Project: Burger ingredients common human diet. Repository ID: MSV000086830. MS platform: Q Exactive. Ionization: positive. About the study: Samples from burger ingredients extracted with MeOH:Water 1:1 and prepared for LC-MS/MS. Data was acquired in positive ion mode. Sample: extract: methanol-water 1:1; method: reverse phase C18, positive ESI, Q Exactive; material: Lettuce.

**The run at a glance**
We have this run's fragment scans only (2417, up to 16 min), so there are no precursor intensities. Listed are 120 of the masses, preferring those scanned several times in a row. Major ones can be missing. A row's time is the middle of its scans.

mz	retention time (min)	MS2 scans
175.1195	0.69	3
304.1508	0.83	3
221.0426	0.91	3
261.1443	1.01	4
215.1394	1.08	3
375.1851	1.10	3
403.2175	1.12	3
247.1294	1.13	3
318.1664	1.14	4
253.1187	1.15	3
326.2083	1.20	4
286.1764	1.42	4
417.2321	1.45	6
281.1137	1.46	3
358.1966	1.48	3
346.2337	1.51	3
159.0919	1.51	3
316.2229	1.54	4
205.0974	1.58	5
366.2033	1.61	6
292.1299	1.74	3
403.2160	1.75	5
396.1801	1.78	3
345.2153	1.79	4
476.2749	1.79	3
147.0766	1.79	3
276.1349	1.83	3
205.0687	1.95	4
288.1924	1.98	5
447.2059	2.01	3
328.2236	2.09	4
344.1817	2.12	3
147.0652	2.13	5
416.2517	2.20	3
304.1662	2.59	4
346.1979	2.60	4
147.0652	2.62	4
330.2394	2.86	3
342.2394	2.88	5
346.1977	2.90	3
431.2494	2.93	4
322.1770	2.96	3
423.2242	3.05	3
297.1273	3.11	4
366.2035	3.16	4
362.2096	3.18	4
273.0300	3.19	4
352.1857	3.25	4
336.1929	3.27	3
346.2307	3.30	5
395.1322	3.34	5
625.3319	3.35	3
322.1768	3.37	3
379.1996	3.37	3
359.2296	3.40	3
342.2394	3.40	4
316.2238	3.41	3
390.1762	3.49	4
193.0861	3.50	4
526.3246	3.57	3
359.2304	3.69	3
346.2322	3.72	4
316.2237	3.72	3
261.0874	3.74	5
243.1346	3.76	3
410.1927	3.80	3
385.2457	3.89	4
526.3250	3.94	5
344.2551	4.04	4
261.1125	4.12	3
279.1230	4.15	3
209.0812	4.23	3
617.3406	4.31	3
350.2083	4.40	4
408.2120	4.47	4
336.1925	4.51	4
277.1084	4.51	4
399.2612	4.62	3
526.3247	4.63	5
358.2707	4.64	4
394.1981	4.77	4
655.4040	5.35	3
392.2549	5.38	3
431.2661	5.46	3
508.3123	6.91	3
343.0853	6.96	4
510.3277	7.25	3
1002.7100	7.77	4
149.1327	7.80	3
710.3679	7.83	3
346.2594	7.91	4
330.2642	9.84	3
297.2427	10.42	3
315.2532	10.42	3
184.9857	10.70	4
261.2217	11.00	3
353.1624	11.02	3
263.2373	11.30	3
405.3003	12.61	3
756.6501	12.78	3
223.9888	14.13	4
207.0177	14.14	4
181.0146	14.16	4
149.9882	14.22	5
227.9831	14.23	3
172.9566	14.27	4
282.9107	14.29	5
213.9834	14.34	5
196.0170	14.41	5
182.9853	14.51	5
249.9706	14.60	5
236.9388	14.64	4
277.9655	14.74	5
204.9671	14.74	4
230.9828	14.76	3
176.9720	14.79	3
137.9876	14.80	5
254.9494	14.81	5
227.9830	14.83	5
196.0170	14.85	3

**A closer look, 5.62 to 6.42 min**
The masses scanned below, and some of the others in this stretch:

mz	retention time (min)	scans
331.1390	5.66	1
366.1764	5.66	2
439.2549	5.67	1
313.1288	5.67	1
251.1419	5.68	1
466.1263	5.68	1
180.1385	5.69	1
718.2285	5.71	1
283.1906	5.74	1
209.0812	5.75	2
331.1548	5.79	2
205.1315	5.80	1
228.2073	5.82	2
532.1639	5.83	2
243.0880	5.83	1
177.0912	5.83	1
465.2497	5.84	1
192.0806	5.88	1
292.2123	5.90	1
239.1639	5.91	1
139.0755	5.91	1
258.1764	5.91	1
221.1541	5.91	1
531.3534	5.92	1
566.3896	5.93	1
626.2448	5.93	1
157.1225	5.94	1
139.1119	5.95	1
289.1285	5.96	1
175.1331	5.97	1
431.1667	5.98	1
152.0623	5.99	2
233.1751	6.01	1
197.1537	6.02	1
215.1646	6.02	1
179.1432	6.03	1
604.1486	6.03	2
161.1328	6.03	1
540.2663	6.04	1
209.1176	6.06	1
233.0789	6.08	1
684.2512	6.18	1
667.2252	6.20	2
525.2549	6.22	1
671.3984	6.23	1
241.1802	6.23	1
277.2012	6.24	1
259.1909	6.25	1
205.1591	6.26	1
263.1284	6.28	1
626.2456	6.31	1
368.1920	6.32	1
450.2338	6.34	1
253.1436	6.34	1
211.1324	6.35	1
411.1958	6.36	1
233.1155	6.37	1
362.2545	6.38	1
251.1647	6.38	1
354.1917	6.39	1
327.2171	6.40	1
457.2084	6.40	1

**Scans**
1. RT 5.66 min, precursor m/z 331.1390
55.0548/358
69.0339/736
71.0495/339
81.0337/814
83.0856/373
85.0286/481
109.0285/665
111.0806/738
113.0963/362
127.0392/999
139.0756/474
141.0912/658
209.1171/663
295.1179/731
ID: Ion C15H23O8+, likely [M+H]+ of C15H22O8; structure open.
Annotated peaks:
  55.0548 = C4H7+
  69.0339 = C4H5O+
  71.0495 = C4H7O+
  81.0337 = C5H5O+
  83.0856 = C6H11+
  85.0286 = C4H5O2+
  109.0285 = C6H5O2+
  111.0806 = C7H11O+
  113.0963 = C7H13O+
  127.0392 = C6H7O3+
  139.0756 = C8H11O2+
  141.0912 = C8H13O2+
  209.1171 = C12H17O3+
  295.1179 = C15H19O6+ loss of 2 H2O

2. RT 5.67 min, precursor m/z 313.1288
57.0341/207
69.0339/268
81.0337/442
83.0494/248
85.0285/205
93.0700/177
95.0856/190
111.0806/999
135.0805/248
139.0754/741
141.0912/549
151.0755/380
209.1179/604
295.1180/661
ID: Appears at about the same time as scan 1, and together they fit one molecule, C15H22O8, as [M+H]+ there and [M+H-H2O]+ here. So this ion is probably C15H21O7+.
Annotated peaks:
  57.0341 = C3H5O+
  69.0339 = C4H5O+
  81.0337 = C5H5O+
  83.0494 = C5H7O+
  85.0285 = C4H5O2+
  93.0700 = C7H9+
  95.0856 = C7H11+
  111.0806 = C7H11O+
  135.0805 = C9H11O+
  139.0754 = C8H11O2+
  141.0912 = C8H13O2+
  151.0755 = C9H11O2+
  209.1179 = C12H17O3+
  295.1180 = C15H19O6+ loss of H2O

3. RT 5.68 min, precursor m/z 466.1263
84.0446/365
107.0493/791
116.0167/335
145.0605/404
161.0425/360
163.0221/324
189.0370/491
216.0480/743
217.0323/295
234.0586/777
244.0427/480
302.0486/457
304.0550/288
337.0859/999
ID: Tentative composition C18H23F3N3O6S+.
Annotated peaks:
  84.0446 = C4H6NO+
  107.0493 = C7H7O+
  116.0167 = C4H6NOS+
  145.0605 = C5H9N2O3+
  304.0550 = C11H9F3N3O4+
Possible structures for C18H22F3N3O6S [M+H]+ (probability):
  35% NC(CCC(=O)NC(CSCc1cccc(C(F)(F)F)c1)C(=O)NCC(=O)O)C(=O)O
  65% other

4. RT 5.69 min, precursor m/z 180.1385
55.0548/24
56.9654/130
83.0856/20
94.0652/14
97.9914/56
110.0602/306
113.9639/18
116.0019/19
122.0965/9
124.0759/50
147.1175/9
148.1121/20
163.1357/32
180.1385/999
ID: Ion formula C11H18NO+; adduct and structure open.
Annotated peaks:
  55.0548 = C4H7+
  83.0856 = C6H11+ loss of C5H7NO
  94.0652 = C6H8N+ loss of C5H10O
  110.0602 = C6H8NO+ loss of C5H10
  124.0759 = C7H10NO+ loss of C4H8
  148.1121 = C10H14N+ loss of CH4O
  163.1357 = C11H17N+•
  180.1385 = precursor

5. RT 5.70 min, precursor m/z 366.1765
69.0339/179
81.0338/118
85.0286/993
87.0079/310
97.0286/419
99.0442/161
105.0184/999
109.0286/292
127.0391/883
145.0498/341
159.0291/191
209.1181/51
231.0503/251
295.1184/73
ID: Ion C15H28NO9+, likely [M+NH4]+ of C15H24O9; structure open.
Annotated peaks:
  69.0339 = C4H5O+
  81.0338 = C5H5O+
  85.0286 = C4H5O2+
  87.0079 = C3H3O3+
  97.0286 = C5H5O2+
  99.0442 = C5H7O2+
  105.0184 = C3H5O4+
  109.0286 = C6H5O2+
  127.0391 = C6H7O3+
  145.0498 = C6H9O4+
  159.0291 = C6H7O5+
  209.1181 = C12H17O3+
  295.1184 = C15H19O6+
Possible structures for C15H24O9 [M+NH4]+ (probability):
  43% CCC=CCCOC1OC(COC(=O)CC(=O)O)C(O)C(O)C1O
  57% other

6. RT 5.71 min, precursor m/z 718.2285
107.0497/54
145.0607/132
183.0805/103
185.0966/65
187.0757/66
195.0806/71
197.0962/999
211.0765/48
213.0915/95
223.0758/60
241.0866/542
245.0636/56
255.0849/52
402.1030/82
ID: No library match. Ranked ion formulas (unconfirmed): C27H41N3NaO18+, score 0.09. Low-mass fragments fit 145.0607 C5H9N2O3+, 107.0497 C7H7O+.

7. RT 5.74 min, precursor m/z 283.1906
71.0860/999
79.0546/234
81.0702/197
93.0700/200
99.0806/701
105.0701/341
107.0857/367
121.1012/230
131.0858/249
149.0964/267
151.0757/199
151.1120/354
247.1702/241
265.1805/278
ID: Ion formula C16H27O4+; adduct and structure open.
Annotated peaks:
  71.0860 = C5H11+
  79.0546 = C6H7+
  81.0702 = C6H9+
  93.0700 = C7H9+
  99.0806 = C6H11O+
  105.0701 = C8H9+
  107.0857 = C8H11+
  121.1012 = C9H13+
  131.0858 = C10H11+
  149.0964 = C10H13O+
  151.0757 = C9H11O2+
  151.1120 = C10H15O+
  247.1702 = C16H23O2+ loss of 2 H2O
  265.1805 = C16H25O3+ loss of H2O

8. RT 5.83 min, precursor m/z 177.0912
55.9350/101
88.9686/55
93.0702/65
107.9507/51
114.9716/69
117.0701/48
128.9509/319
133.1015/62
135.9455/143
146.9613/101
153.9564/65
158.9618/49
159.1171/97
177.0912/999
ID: Tentative composition C11H13O2+.

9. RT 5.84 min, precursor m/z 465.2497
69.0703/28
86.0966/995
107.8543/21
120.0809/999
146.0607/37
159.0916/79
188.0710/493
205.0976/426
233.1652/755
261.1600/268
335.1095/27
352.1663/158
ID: Ion C26H33N4O4+, likely [M+H]+ of C26H32N4O4; structure open.
Annotated peaks:
  86.0966 = C5H12N+
  120.0809 = C8H10N+
  159.0916 = C10H11N2+
  188.0710 = C11H10NO2+
  205.0976 = C11H13N2O2+
  233.1652 = C14H21N2O+
  261.1600 = C15H21N2O2+
  352.1663 = C20H22N3O3+

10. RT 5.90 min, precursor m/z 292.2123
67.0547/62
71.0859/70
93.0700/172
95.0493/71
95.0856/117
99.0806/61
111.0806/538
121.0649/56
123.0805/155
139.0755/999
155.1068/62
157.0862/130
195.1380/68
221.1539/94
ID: Ion C14H30NO5+, likely [M+NH4]+ of C14H26O5; structure open.
Annotated peaks:
  67.0547 = C5H7+
  71.0859 = C5H11+
  93.0700 = C7H9+
  95.0493 = C6H7O+
  95.0856 = C7H11+
  99.0806 = C6H11O+
  111.0806 = C7H11O+
  121.0649 = C8H9O+
  123.0805 = C8H11O+
  139.0755 = C8H11O2+
  155.1068 = C9H15O2+
  157.0862 = C8H13O3+
  195.1380 = C12H19O2+
  221.1539 = C14H21O2+
Possible structures for C14H26O5 [M+NH4]+ (probability):
  15% CCCCCC(O)C1CC(O)C(CCCC(=O)O)O1
  85% other

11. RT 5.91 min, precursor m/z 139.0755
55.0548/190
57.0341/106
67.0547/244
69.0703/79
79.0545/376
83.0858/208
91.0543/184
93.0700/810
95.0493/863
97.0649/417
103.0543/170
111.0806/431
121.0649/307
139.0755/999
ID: Ion formula C8H11O2+; adduct and structure open.
Annotated peaks:
  55.0548 = C4H7+ loss of C4H4O2
  57.0341 = C3H5O+ loss of C5H6O
  67.0547 = C5H7+ loss of C3H4O2
  69.0703 = C5H9+ loss of C3H2O2
  79.0545 = C6H7+ loss of C2H4O2
  83.0858 = C6H11+ loss of C2O2
  91.0543 = C7H7+ loss of CH4O2
  93.0700 = C7H9+ loss of CH2O2
  95.0493 = C6H7O+ loss of C2H4O
  97.0649 = C6H9O+ loss of C2H2O
  103.0543 = C8H7+ loss of 2 H2O
  111.0806 = C7H11O+ loss of CO
  121.0649 = C8H9O+ loss of H2O
  139.0755 = precursor

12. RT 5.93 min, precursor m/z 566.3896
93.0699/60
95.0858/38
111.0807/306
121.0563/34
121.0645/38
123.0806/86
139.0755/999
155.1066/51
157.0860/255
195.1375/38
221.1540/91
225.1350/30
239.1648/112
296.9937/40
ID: Elutes with scan 10, and together they fit one molecule, C14H26O5, as [M+NH4]+ there and [2M+NH4]+ here. From this scan alone: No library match. Ranked ion formulas (unconfirmed): C28H56NO10+, score 0.68. If C28H56NO10+: assigned ions: 239.1648 C14H23O3+, 221.1540 C14H21O2+, 157.0860 C8H13O3+, 155.1066 C9H15O2+, 139.0755 C8H11O2+, 123.0806 C8H11O+, 111.0807 C7H11O+, 93.0699 C7H9+.

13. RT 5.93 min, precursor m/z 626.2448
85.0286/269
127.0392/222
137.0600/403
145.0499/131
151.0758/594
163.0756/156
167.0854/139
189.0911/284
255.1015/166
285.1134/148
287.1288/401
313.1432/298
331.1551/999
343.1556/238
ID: Ion C29H40NO14+, likely [M+NH4]+ of C29H36O14; structure open.
Annotated peaks:
  85.0286 = C4H5O2+
  127.0392 = C6H7O3+
  137.0600 = C8H9O2+
  145.0499 = C6H9O4+
  151.0758 = C9H11O2+
  163.0756 = C10H11O2+
  167.0854 = C13H11+
  189.0911 = C12H13O2+
  255.1015 = C16H15O3+
  285.1134 = C17H17O4+
  287.1288 = C17H19O4+
  313.1432 = C19H21O4+
  331.1551 = C19H23O5+
  343.1556 = C20H23O5+
Possible structures for C29H36O14 [M+NH4]+ (probability):
  18% COc1cc(C2Oc3c(OC)cc(CCCO)cc3C2COC2OC(COC(=O)CC(=O)O)C(O)C(O)C2O)ccc1O (in silico)
  82% other

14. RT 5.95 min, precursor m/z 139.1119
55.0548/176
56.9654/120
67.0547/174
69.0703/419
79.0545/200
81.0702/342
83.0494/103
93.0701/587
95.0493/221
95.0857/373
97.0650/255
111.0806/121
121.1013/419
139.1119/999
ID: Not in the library, but it fragments like Perillaldehyde (C=C(C)C1CC=C(C=O)CC1) offset by -12.0000 = -C. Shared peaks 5, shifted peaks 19. So [M+H]+ of C9H14O. The formula is firmer than the structure.
Annotated peaks:
  55.0548 = C4H7+ loss of C5H8O
  67.0547 = C5H7+ loss of C4H8O
  69.0703 = C5H9+ loss of C4H6O
  79.0545 = C6H7+ loss of C3H8O
  81.0702 = C6H9+ loss of C3H6O
  83.0494 = C5H7O+ loss of C4H8
  93.0701 = C7H9+ loss of C2H6O
  95.0493 = C6H7O+ loss of C3H8
  95.0857 = C7H11+ loss of C2H4O
  97.0650 = C6H9O+ loss of C3H6
  111.0806 = C7H11O+ loss of C2H4
  121.1013 = C9H13+ loss of H2O
  139.1119 = precursor

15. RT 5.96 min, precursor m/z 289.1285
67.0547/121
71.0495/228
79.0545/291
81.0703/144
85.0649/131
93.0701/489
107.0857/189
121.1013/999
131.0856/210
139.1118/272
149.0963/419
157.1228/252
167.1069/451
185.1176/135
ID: Ion C13H21O7+, likely [M+H]+ of C13H20O7; structure open.
Annotated peaks:
  67.0547 = C5H7+
  71.0495 = C4H7O+
  79.0545 = C6H7+
  81.0703 = C6H9+
  85.0649 = C5H9O+
  93.0701 = C7H9+
  107.0857 = C8H11+
  121.1013 = C9H13+
  131.0856 = C10H11+
  139.1118 = C9H15O+
  149.0963 = C10H13O+
  157.1228 = C9H17O2+
  167.1069 = C10H15O2+
  185.1176 = C10H17O3+

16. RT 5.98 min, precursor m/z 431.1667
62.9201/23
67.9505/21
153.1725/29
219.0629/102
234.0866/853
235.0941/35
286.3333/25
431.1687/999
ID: Tentatively COc1cc(C(O)C(CO)Oc2c(OC)cc(CCCO)cc2OC)ccc1O (C21H28O8, [M+Na]+).
Annotated peaks:
  219.0629 = C10H12NaO4+
  234.0866 = C11H15NaO4+•
  235.0941 = C11H16NaO4+
  431.1687 = precursor
Possible structures for C21H28O8 [M+Na]+ (probability):
  66% COc1cc(C(O)C(CO)Oc2c(OC)cc(CCCO)cc2OC)ccc1O
  3% COc1cc(C(O)CCO)cc(Oc2c(OC)cc(CCCO)cc2OC)c1O
  31% other

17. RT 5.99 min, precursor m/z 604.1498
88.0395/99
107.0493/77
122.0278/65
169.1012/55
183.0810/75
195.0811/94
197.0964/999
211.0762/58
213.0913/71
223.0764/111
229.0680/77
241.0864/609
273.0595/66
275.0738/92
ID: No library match. Formula: undetermined. Low-mass fragments fit 169.1012 C13H13+, 107.0493 C7H7O+, 88.0395 C3H6NO2+.

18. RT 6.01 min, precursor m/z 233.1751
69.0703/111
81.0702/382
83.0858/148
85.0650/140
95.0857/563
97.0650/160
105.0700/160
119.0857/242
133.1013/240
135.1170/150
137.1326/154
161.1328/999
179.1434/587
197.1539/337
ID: Ion C12H25O4+, likely [M+H]+ of C12H24O4; structure open.
Annotated peaks:
  69.0703 = C5H9+
  81.0702 = C6H9+
  83.0858 = C6H11+
  85.0650 = C5H9O+
  95.0857 = C7H11+
  97.0650 = C6H9O+
  105.0700 = C8H9+
  119.0857 = C9H11+
  133.1013 = C10H13+
  135.1170 = C10H15+
  137.1326 = C10H17+
  161.1328 = C12H17+
  179.1434 = C12H19O+ loss of 3 H2O
  197.1539 = C12H21O2+ loss of 2 H2O
Possible structures for C12H24O4 [M+H]+ (probability):
  4% 11,12-dihydroxydodecanoic acid, O=C(O)CCCCCCCCCC(O)CO
  3% O=C(O)CCCCC(O)CCCCCCO (in silico)
  3% O=C(O)CCCCCC(O)CCCCCO (in silico)
  90% other

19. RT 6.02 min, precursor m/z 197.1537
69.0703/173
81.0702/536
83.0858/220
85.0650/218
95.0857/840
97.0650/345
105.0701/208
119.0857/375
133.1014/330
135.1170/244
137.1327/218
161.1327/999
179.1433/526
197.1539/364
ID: Appears at about the same time as scan 18, and together they fit one molecule, C12H24O4, as [M+H]+ there and [M+H-2H2O]+ here. The ion is then C12H21O2+.
Annotated peaks:
  69.0703 = C5H9+
  81.0702 = C6H9+
  83.0858 = C6H11+
  85.0650 = C5H9O+
  95.0857 = C7H11+
  97.0650 = C6H9O+
  105.0701 = C8H9+
  119.0857 = C9H11+
  133.1014 = C10H13+
  135.1170 = C10H15+ loss of C2H6O2
  137.1327 = C10H17+ loss of C2H4O2
  161.1327 = C12H17+ loss of 2 H2O
  179.1433 = C12H19O+ loss of H2O
  197.1539 = precursor

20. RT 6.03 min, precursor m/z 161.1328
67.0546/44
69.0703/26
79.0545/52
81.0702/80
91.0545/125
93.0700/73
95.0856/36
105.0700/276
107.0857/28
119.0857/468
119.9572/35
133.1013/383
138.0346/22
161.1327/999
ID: Ion formula C12H17+; adduct and structure open. May be an in-source fragment.
Annotated peaks:
  67.0546 = C5H7+ loss of C7H10
  69.0703 = C5H9+ loss of C7H8
  79.0545 = C6H7+ loss of C6H10
  81.0702 = C6H9+ loss of C6H8
  91.0545 = C7H7+ loss of C5H10
  93.0700 = C7H9+ loss of C5H8
  95.0856 = C7H11+ loss of C5H6
  105.0700 = C8H9+ loss of C4H8
  107.0857 = C8H11+ loss of C4H6
  119.0857 = C9H11+ loss of C3H6
  133.1013 = C10H13+ loss of C2H4
  161.1327 = precursor

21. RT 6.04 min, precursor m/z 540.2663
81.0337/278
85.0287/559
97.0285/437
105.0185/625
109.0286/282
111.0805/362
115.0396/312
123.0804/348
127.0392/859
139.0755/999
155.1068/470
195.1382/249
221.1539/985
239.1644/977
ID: Tentative composition C23H42NO13+.
Annotated peaks:
  81.0337 = C5H5O+
  85.0287 = C4H5O2+
  97.0285 = C5H5O2+
  105.0185 = C3H5O4+
  109.0286 = C6H5O2+
  111.0805 = C7H11O+
  115.0396 = C5H7O3+
  123.0804 = C8H11O+
  127.0392 = C6H7O3+
  139.0755 = C8H11O2+
  155.1068 = C9H15O2+
  195.1382 = C12H19O2+
  221.1539 = C14H21O2+
  239.1644 = C14H23O3+

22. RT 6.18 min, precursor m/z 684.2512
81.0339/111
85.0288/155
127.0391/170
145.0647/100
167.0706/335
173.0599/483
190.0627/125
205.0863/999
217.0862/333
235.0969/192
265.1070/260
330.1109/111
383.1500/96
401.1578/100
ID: Ion C31H42NO16+, likely [M+NH4]+ of C31H38O16; structure open. Class: Lignan glycosides.
Annotated peaks:
  81.0339 = C5H5O+
  85.0288 = C4H5O2+
  127.0391 = C6H7O3+
  145.0647 = C10H9O+
  167.0706 = C9H11O3+
  173.0599 = C11H9O2+
  190.0627 = C11H10O3+•
  205.0863 = C12H13O3+
  217.0862 = C13H13O3+
  235.0969 = C13H15O4+
  265.1070 = C14H17O5+
  330.1109 = C18H18O6+•
  383.1500 = C22H23O6+
Possible structures for C31H38O16 [M+NH4]+ (probability):
  22% COc1cc(C2OCC3C(c4cc(OC)c(OC5OC(COC(=O)CC(=O)O)C(O)C(O)C5O)c(OC)c4)OCC23)cc(OC)c1O (in silico)
  78% other

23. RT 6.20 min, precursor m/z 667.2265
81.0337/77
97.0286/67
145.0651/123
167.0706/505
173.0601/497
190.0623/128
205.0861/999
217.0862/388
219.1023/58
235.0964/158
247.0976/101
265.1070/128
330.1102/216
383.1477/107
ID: Comes out with scan 22, and together they fit one molecule, C31H38O16, as [M+NH4]+ there and [M+H]+ here. That would make the ion C31H39O16+.
Annotated peaks:
  81.0337 = C5H5O+
  97.0286 = C5H5O2+
  145.0651 = C10H9O+
  167.0706 = C9H11O3+
  173.0601 = C11H9O2+
  190.0623 = C11H10O3+•
  205.0861 = C12H13O3+
  217.0862 = C13H13O3+
  219.1023 = C13H15O3+
  235.0964 = C13H15O4+
  247.0976 = C14H15O4+
  265.1070 = C14H17O5+
  330.1102 = C18H18O6+•
Possible structures for C31H38O16 [M+H]+ (probability):
  20% COc1cc(C2OCC3C(c4cc(OC)c(OC5OC(COC(=O)CC(=O)O)C(O)C(O)C5O)c(OC)c4)OCC23)cc(OC)c1O (in silico)
  80% other

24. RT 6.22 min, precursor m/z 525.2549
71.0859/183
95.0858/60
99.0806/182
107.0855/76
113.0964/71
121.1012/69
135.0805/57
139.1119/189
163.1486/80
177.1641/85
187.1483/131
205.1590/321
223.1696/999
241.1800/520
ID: Ion formula C23H41O13+; adduct and structure open.
Annotated peaks:
  71.0859 = C5H11+
  95.0858 = C7H11+
  99.0806 = C6H11O+
  107.0855 = C8H11+
  113.0964 = C7H13O+
  121.1012 = C9H13+
  135.0805 = C9H11O+
  139.1119 = C9H15O+
  163.1486 = C12H19+
  177.1641 = C13H21+
  187.1483 = C14H19+
  205.1590 = C14H21O+
  223.1696 = C14H23O2+
  241.1800 = C14H25O3+

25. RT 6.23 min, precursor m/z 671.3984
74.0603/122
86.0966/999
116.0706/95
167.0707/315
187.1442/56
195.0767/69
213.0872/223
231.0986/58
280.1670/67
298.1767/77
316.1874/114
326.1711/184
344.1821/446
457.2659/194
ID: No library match. Formula: undetermined. Low-mass fragments fit 167.0707 C9H11O3+, 116.0706 C5H10NO2+, 86.0966 C5H12N+, 74.0603 C3H8NO+. Possible markers: 86.0966 (leucine or isoleucine immonium).

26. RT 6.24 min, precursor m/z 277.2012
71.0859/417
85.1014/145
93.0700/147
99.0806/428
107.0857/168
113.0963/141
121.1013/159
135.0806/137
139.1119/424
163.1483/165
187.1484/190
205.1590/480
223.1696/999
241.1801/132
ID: Ion C14H29O5+, likely [M+H]+ of C14H28O5; structure open.
Annotated peaks:
  71.0859 = C5H11+
  85.1014 = C6H13+
  93.0700 = C7H9+
  99.0806 = C6H11O+
  107.0857 = C8H11+
  113.0963 = C7H13O+
  121.1013 = C9H13+
  135.0806 = C9H11O+
  139.1119 = C9H15O+
  163.1483 = C12H19+
  187.1484 = C14H19+
  205.1590 = C14H21O+
  223.1696 = C14H23O2+ loss of 3 H2O
  241.1801 = C14H25O3+ loss of 2 H2O

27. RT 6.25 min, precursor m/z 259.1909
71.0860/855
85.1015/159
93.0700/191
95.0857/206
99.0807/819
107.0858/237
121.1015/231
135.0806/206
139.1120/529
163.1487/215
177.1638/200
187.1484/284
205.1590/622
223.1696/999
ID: Elutes with scan 26, and together they fit one molecule, C14H28O5, as [M+H]+ there and [M+H-H2O]+ here. From this scan alone: A weak lead: FA 14:1;O2, C14H26O4, [M+H]+.
Annotated peaks:
  71.0860 = C5H11+
  85.1015 = C6H13+
  93.0700 = C7H9+
  95.0857 = C7H11+
  99.0807 = C6H11O+
  107.0858 = C8H11+
  121.1015 = C9H13+
  135.0806 = C9H11O+
  139.1120 = C9H15O+
  163.1487 = C12H19+
  177.1638 = C13H21+
  187.1484 = C14H19+
  205.1590 = C14H21O+ loss of 3 H2O
  223.1696 = C14H23O2+ loss of 2 H2O

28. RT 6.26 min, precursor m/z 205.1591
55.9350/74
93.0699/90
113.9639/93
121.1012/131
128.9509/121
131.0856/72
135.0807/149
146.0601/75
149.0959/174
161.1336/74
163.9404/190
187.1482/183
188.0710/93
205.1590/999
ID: Tentative composition C14H21O+.
Annotated peaks:
  93.0699 = C7H9+
  121.1012 = C9H13+ loss of C5H8O
  131.0856 = C10H11+ loss of C4H10O
  135.0807 = C9H11O+ loss of C5H10
  149.0959 = C10H13O+ loss of C4H8
  161.1336 = C12H17+ loss of C2H4O
  187.1482 = C14H19+ loss of H2O
  205.1590 = precursor
Possible structures for C14H20O [M+H]+ (probability):
  14% 3,3,11-trimethyltricyclo[6.3.0.01,5]undec-7-en-6-one, CC1CCC2=CC(=O)C3CC(C)(C)CC213
  5% 6,10,10-trimethyltricyclo[6.3.0.01,5]undec-6-en-4-one, CC1=CC2CC(C)(C)CC23CCC(=O)C13
  4% CC1(C)CCCC2(C)C=CC(=O)C3CC312
  77% other

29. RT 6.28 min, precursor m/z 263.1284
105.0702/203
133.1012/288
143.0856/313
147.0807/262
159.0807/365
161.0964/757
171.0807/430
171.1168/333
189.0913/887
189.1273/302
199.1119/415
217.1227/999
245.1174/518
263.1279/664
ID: Ion C15H19O4+, likely [M+H]+ of C15H18O4; structure open. Class: Prenol lipids.
Annotated peaks:
  105.0702 = C8H9+
  133.1012 = C10H13+
  143.0856 = C11H11+
  147.0807 = C10H11O+
  159.0807 = C11H11O+
  161.0964 = C11H13O+
  171.0807 = C12H11O+ loss of C3H8O3
  171.1168 = C13H15+ loss of C2H4O4
  189.0913 = C12H13O2+ loss of C3H6O2
  189.1273 = C13H17O+ loss of C2H2O3
  199.1119 = C14H15O+ loss of CH2O2 + H2O
  217.1227 = C14H17O2+ loss of CH2O2
  245.1174 = C15H17O3+ loss of H2O
  263.1279 = precursor

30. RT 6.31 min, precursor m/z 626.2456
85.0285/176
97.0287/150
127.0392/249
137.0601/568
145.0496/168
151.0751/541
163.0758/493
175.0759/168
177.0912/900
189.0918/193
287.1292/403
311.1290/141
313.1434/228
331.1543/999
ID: Ion C29H40NO14+, likely [M+NH4]+ of C29H36O14; structure open.
Annotated peaks:
  85.0285 = C4H5O2+
  97.0287 = C5H5O2+
  127.0392 = C6H7O3+
  137.0601 = C8H9O2+
  145.0496 = C6H9O4+
  151.0751 = C9H11O2+
  163.0758 = C10H11O2+
  175.0759 = C11H11O2+
  177.0912 = C11H13O2+
  189.0918 = C12H13O2+
  287.1292 = C17H19O4+
  311.1290 = C19H19O4+
  313.1434 = C19H21O4+
  331.1543 = C19H23O5+
Possible structures for C29H36O14 [M+NH4]+ (probability):
  21% COc1cc(C2Oc3c(OC)cc(CCCO)cc3C2COC2OC(COC(=O)CC(=O)O)C(O)C(O)C2O)ccc1O (in silico)
  79% other

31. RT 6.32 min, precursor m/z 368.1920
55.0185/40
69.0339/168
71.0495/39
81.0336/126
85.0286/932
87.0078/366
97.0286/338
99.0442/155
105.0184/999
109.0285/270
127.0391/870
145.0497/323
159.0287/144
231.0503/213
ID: Ion C15H30NO9+, likely [M+NH4]+ of C15H26O9; structure open. Class: Fatty Acyls.
Annotated peaks:
  55.0185 = C3H3O+
  69.0339 = C4H5O+
  81.0336 = C5H5O+
  85.0286 = C4H5O2+
  87.0078 = C3H3O3+
  97.0286 = C5H5O2+
  99.0442 = C5H7O2+
  105.0184 = C3H5O4+
  109.0285 = C6H5O2+
  127.0391 = C6H7O3+
  145.0497 = C6H9O4+
  159.0287 = C6H7O5+
Possible structures for C15H26O9 [M+NH4]+ (probability):
  18% CCCCCCOC1OC(COC(=O)CC(=O)O)C(O)C(O)C1O (in silico)
  82% other

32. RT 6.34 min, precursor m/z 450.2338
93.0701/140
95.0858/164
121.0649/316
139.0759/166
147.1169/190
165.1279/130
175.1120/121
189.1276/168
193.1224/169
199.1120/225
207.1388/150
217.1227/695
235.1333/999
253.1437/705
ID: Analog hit: Atractyloside A | CC(C)(OC1OC(CO)C(O)C(O)C1O)C1CCC(O)(CO)C2CC(=O)C(C)(O)C2C1 | [M+NH4]+ | delta -16.0313 | -CH4. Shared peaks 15, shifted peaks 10. Likely C20H32O10, observed as [M+NH4]+. The link is tentative.
Annotated peaks:
  93.0701 = C7H9+
  95.0858 = C7H11+
  121.0649 = C8H9O+
  147.1169 = C11H15+
  175.1120 = C12H15O+
  189.1276 = C13H17O+
  199.1120 = C14H15O+
  207.1388 = C13H19O2+
  217.1227 = C14H17O2+
  235.1333 = C14H19O3+
  253.1437 = C14H21O4+

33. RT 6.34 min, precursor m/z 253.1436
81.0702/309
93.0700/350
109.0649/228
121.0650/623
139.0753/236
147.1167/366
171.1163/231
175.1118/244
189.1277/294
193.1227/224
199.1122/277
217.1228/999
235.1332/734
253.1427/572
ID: Ion formula C14H21O4+; adduct and structure open.
Annotated peaks:
  81.0702 = C6H9+
  93.0700 = C7H9+
  109.0649 = C7H9O+
  121.0650 = C8H9O+
  139.0753 = C8H11O2+
  147.1167 = C11H15+
  171.1163 = C13H15+
  175.1118 = C12H15O+ loss of C2H6O3
  189.1277 = C13H17O+ loss of CH2O2 + H2O
  193.1227 = C12H17O2+ loss of C2H4O2
  199.1122 = C14H15O+ loss of 3 H2O
  217.1228 = C14H17O2+ loss of 2 H2O
  235.1332 = C14H19O3+ loss of H2O
  253.1427 = precursor

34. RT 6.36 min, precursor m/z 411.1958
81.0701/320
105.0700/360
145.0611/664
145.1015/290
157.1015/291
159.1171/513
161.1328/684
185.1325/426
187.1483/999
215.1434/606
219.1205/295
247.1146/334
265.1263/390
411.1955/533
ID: Ion C20H31N2O5S+, likely [M+H]+ of C20H30N2O5S; structure open.
Annotated peaks:
  81.0701 = C6H9+
  105.0700 = C8H9+
  145.0611 = C5H9N2O3+
  145.1015 = C11H13+
  157.1015 = C12H13+
  159.1171 = C12H15+
  161.1328 = C12H17+
  185.1325 = C14H17+
  187.1483 = C14H19+
  215.1434 = C15H19O+
  219.1205 = C14H19S+
  247.1146 = C15H19OS+
  265.1263 = C15H21O2S+
  411.1955 = precursor
Possible structures for C20H30N2O5S [M+H]+ (probability):
  11% CC1=CC2OC(=O)C(CSCC(N)C(=O)NCC(=O)O)C2CCC(C)=CCC1 (in silico)
  89% other

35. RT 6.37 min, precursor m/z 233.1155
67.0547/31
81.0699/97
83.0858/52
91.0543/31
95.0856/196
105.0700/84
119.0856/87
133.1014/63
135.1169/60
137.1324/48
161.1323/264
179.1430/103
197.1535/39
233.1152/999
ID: Ion C12H18NaO3+, likely [M+Na]+ of C12H18O3; structure open. This ion alone may not settle the call.
Annotated peaks:
  67.0547 = C5H7+
  81.0699 = C6H9+
  83.0858 = C6H11+
  91.0543 = C7H7+
  95.0856 = C7H11+
  105.0700 = C8H9+
  119.0856 = C9H11+
  133.1014 = C10H13+
  135.1169 = C10H15+ loss of C2H3NaO3
  137.1324 = C10H17+ loss of C2HNaO3
  233.1152 = precursor

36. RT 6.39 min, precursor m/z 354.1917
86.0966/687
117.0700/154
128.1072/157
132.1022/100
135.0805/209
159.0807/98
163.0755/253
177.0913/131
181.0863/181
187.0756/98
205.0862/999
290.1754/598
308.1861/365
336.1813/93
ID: Ion C18H28NO6+, likely [M+H]+ of C18H27NO6; structure open. Class: Carboxylic acids and derivatives.
Annotated peaks:
  86.0966 = C5H12N+
  117.0700 = C9H9+
  128.1072 = C7H14NO+
  132.1022 = C6H14NO2+
  135.0805 = C9H11O+
  159.0807 = C11H11O+
  163.0755 = C10H11O2+
  177.0913 = C11H13O2+
  181.0863 = C10H13O3+
  187.0756 = C12H11O2+
  205.0862 = C12H13O3+
  290.1754 = C17H24NO3+ loss of CH2O2 + H2O
  308.1861 = C17H26NO4+ loss of CH2O2
  336.1813 = C18H26NO5+ loss of H2O
Possible structures for C18H27NO6 [M+H]+ (probability):
  47% CCC(C)C(NC(=O)CC1CCC(=O)C1CC=CCC(=O)O)C(=O)O
  53% other

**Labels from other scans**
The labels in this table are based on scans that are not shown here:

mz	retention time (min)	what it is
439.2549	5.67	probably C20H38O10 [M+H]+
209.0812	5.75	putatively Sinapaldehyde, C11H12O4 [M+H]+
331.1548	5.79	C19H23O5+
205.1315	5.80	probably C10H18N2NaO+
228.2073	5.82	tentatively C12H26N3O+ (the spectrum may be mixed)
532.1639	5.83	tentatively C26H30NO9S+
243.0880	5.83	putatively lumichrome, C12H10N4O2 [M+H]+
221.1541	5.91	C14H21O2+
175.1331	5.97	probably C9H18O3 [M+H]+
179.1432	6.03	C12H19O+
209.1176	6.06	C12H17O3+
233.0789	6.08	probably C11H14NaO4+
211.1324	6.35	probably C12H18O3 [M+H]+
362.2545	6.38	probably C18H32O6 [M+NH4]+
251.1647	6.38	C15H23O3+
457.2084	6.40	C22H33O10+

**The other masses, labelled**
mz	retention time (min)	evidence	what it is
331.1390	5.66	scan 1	probably C15H22O8 [M+H]+
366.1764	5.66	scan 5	probably C15H24O9 [M+NH4]+
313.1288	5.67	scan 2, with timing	probably [M+H-H2O]+ of the molecule that gives 331.1390 (C15H22O8)
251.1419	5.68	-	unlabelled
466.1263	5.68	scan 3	tentatively C18H23F3N3O6S+
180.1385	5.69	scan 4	C11H18NO+
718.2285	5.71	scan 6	unlabelled
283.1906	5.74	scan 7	C16H27O4+
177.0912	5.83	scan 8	tentatively C11H13O2+
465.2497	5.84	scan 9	probably C26H32N4O4 [M+H]+
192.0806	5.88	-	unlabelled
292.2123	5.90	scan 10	probably C14H26O5 [M+NH4]+
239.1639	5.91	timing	probably [M+H-2H2O]+ of the molecule that gives 292.2123 (C14H26O5)
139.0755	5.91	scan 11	C8H11O2+
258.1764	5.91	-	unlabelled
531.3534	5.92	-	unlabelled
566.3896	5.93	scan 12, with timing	probably [2M+NH4]+ of the molecule that gives 292.2123 (C14H26O5)
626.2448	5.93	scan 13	probably C29H36O14 [M+NH4]+
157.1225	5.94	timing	probably [M+H-H2O]+ of the molecule that gives 175.1331 (C9H18O3)
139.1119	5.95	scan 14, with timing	probably [M+H-2H2O]+ of the molecule that gives 175.1331 (C9H18O3)
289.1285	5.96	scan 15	probably C13H20O7 [M+H]+
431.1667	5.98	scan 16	tentatively COc1cc(C(O)C(CO)Oc2c(OC)cc(CCCO)cc2OC)ccc1O, C21H28O8 [M+Na]+
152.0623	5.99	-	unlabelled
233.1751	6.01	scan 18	probably C12H24O4 [M+H]+
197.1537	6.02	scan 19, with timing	probably [M+H-2H2O]+ of the molecule that gives 233.1751 (C12H24O4)
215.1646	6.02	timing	probably [M+H-H2O]+ of the molecule that gives 233.1751 (C12H24O4)
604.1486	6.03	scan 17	unlabelled
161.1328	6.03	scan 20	C12H17+
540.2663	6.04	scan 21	tentatively C23H42NO13+
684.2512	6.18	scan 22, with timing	probably [M+NH4]+ of the molecule that gives 667.2252 (C31H38O16)
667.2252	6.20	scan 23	probably C31H38O16 [M+H]+
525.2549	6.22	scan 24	C23H41O13+
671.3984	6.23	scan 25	unlabelled
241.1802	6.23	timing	probably [M+H-H2O]+ of the molecule that gives 259.1909 (tentatively FA 14:1;O2)
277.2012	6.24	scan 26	probably C14H28O5 [M+H]+
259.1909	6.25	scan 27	tentatively FA 14:1;O2, C14H26O4 [M+H]+
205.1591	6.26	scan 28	tentatively C14H21O+
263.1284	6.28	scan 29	probably C15H18O4 [M+H]+
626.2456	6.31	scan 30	probably C29H36O14 [M+NH4]+
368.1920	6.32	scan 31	probably C15H26O9 [M+NH4]+
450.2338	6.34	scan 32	probably C20H32O10 [M+NH4]+
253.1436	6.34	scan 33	C14H21O4+
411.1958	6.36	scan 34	probably C20H30N2O5S [M+H]+
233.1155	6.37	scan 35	probably C12H18O3 [M+Na]+
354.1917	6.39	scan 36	probably C18H27NO6 [M+H]+
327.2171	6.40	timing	probably [M+H-H2O]+ of the molecule that gives 362.2545 (C18H32O6)

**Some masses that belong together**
- At 5.66 min, 2 masses probably come from one molecule, C15H22O8: 331.1390 [M+H]+ and 313.1288 [M+H-H2O]+.
- At 5.90 min, 3 masses probably come from one molecule, C14H26O5: 292.2123 [M+NH4]+, 239.1639 [M+H-2H2O]+ and 566.3896 [2M+NH4]+.
- At 5.97 min, 3 masses probably come from one molecule, C9H18O3: 175.1331 [M+H]+, 157.1225 [M+H-H2O]+ and 139.1119 [M+H-2H2O]+.
- At 6.01 min, 3 masses probably come from one molecule, C12H24O4: 233.1751 [M+H]+, 215.1646 [M+H-H2O]+ and 197.1537 [M+H-2H2O]+.
- At 6.20 min, 2 masses probably come from one molecule, C31H38O16: 667.2252 [M+H]+ and 684.2512 [M+NH4]+.
- At 6.25 min, 2 masses probably come from one molecule, tentatively FA 14:1;O2 (C14H26O4): 259.1909 [M+H]+ and 241.1802 [M+H-H2O]+.
- At 6.38 min, 2 masses probably come from one molecule, C18H32O6: 362.2545 [M+NH4]+ and 327.2171 [M+H-H2O]+.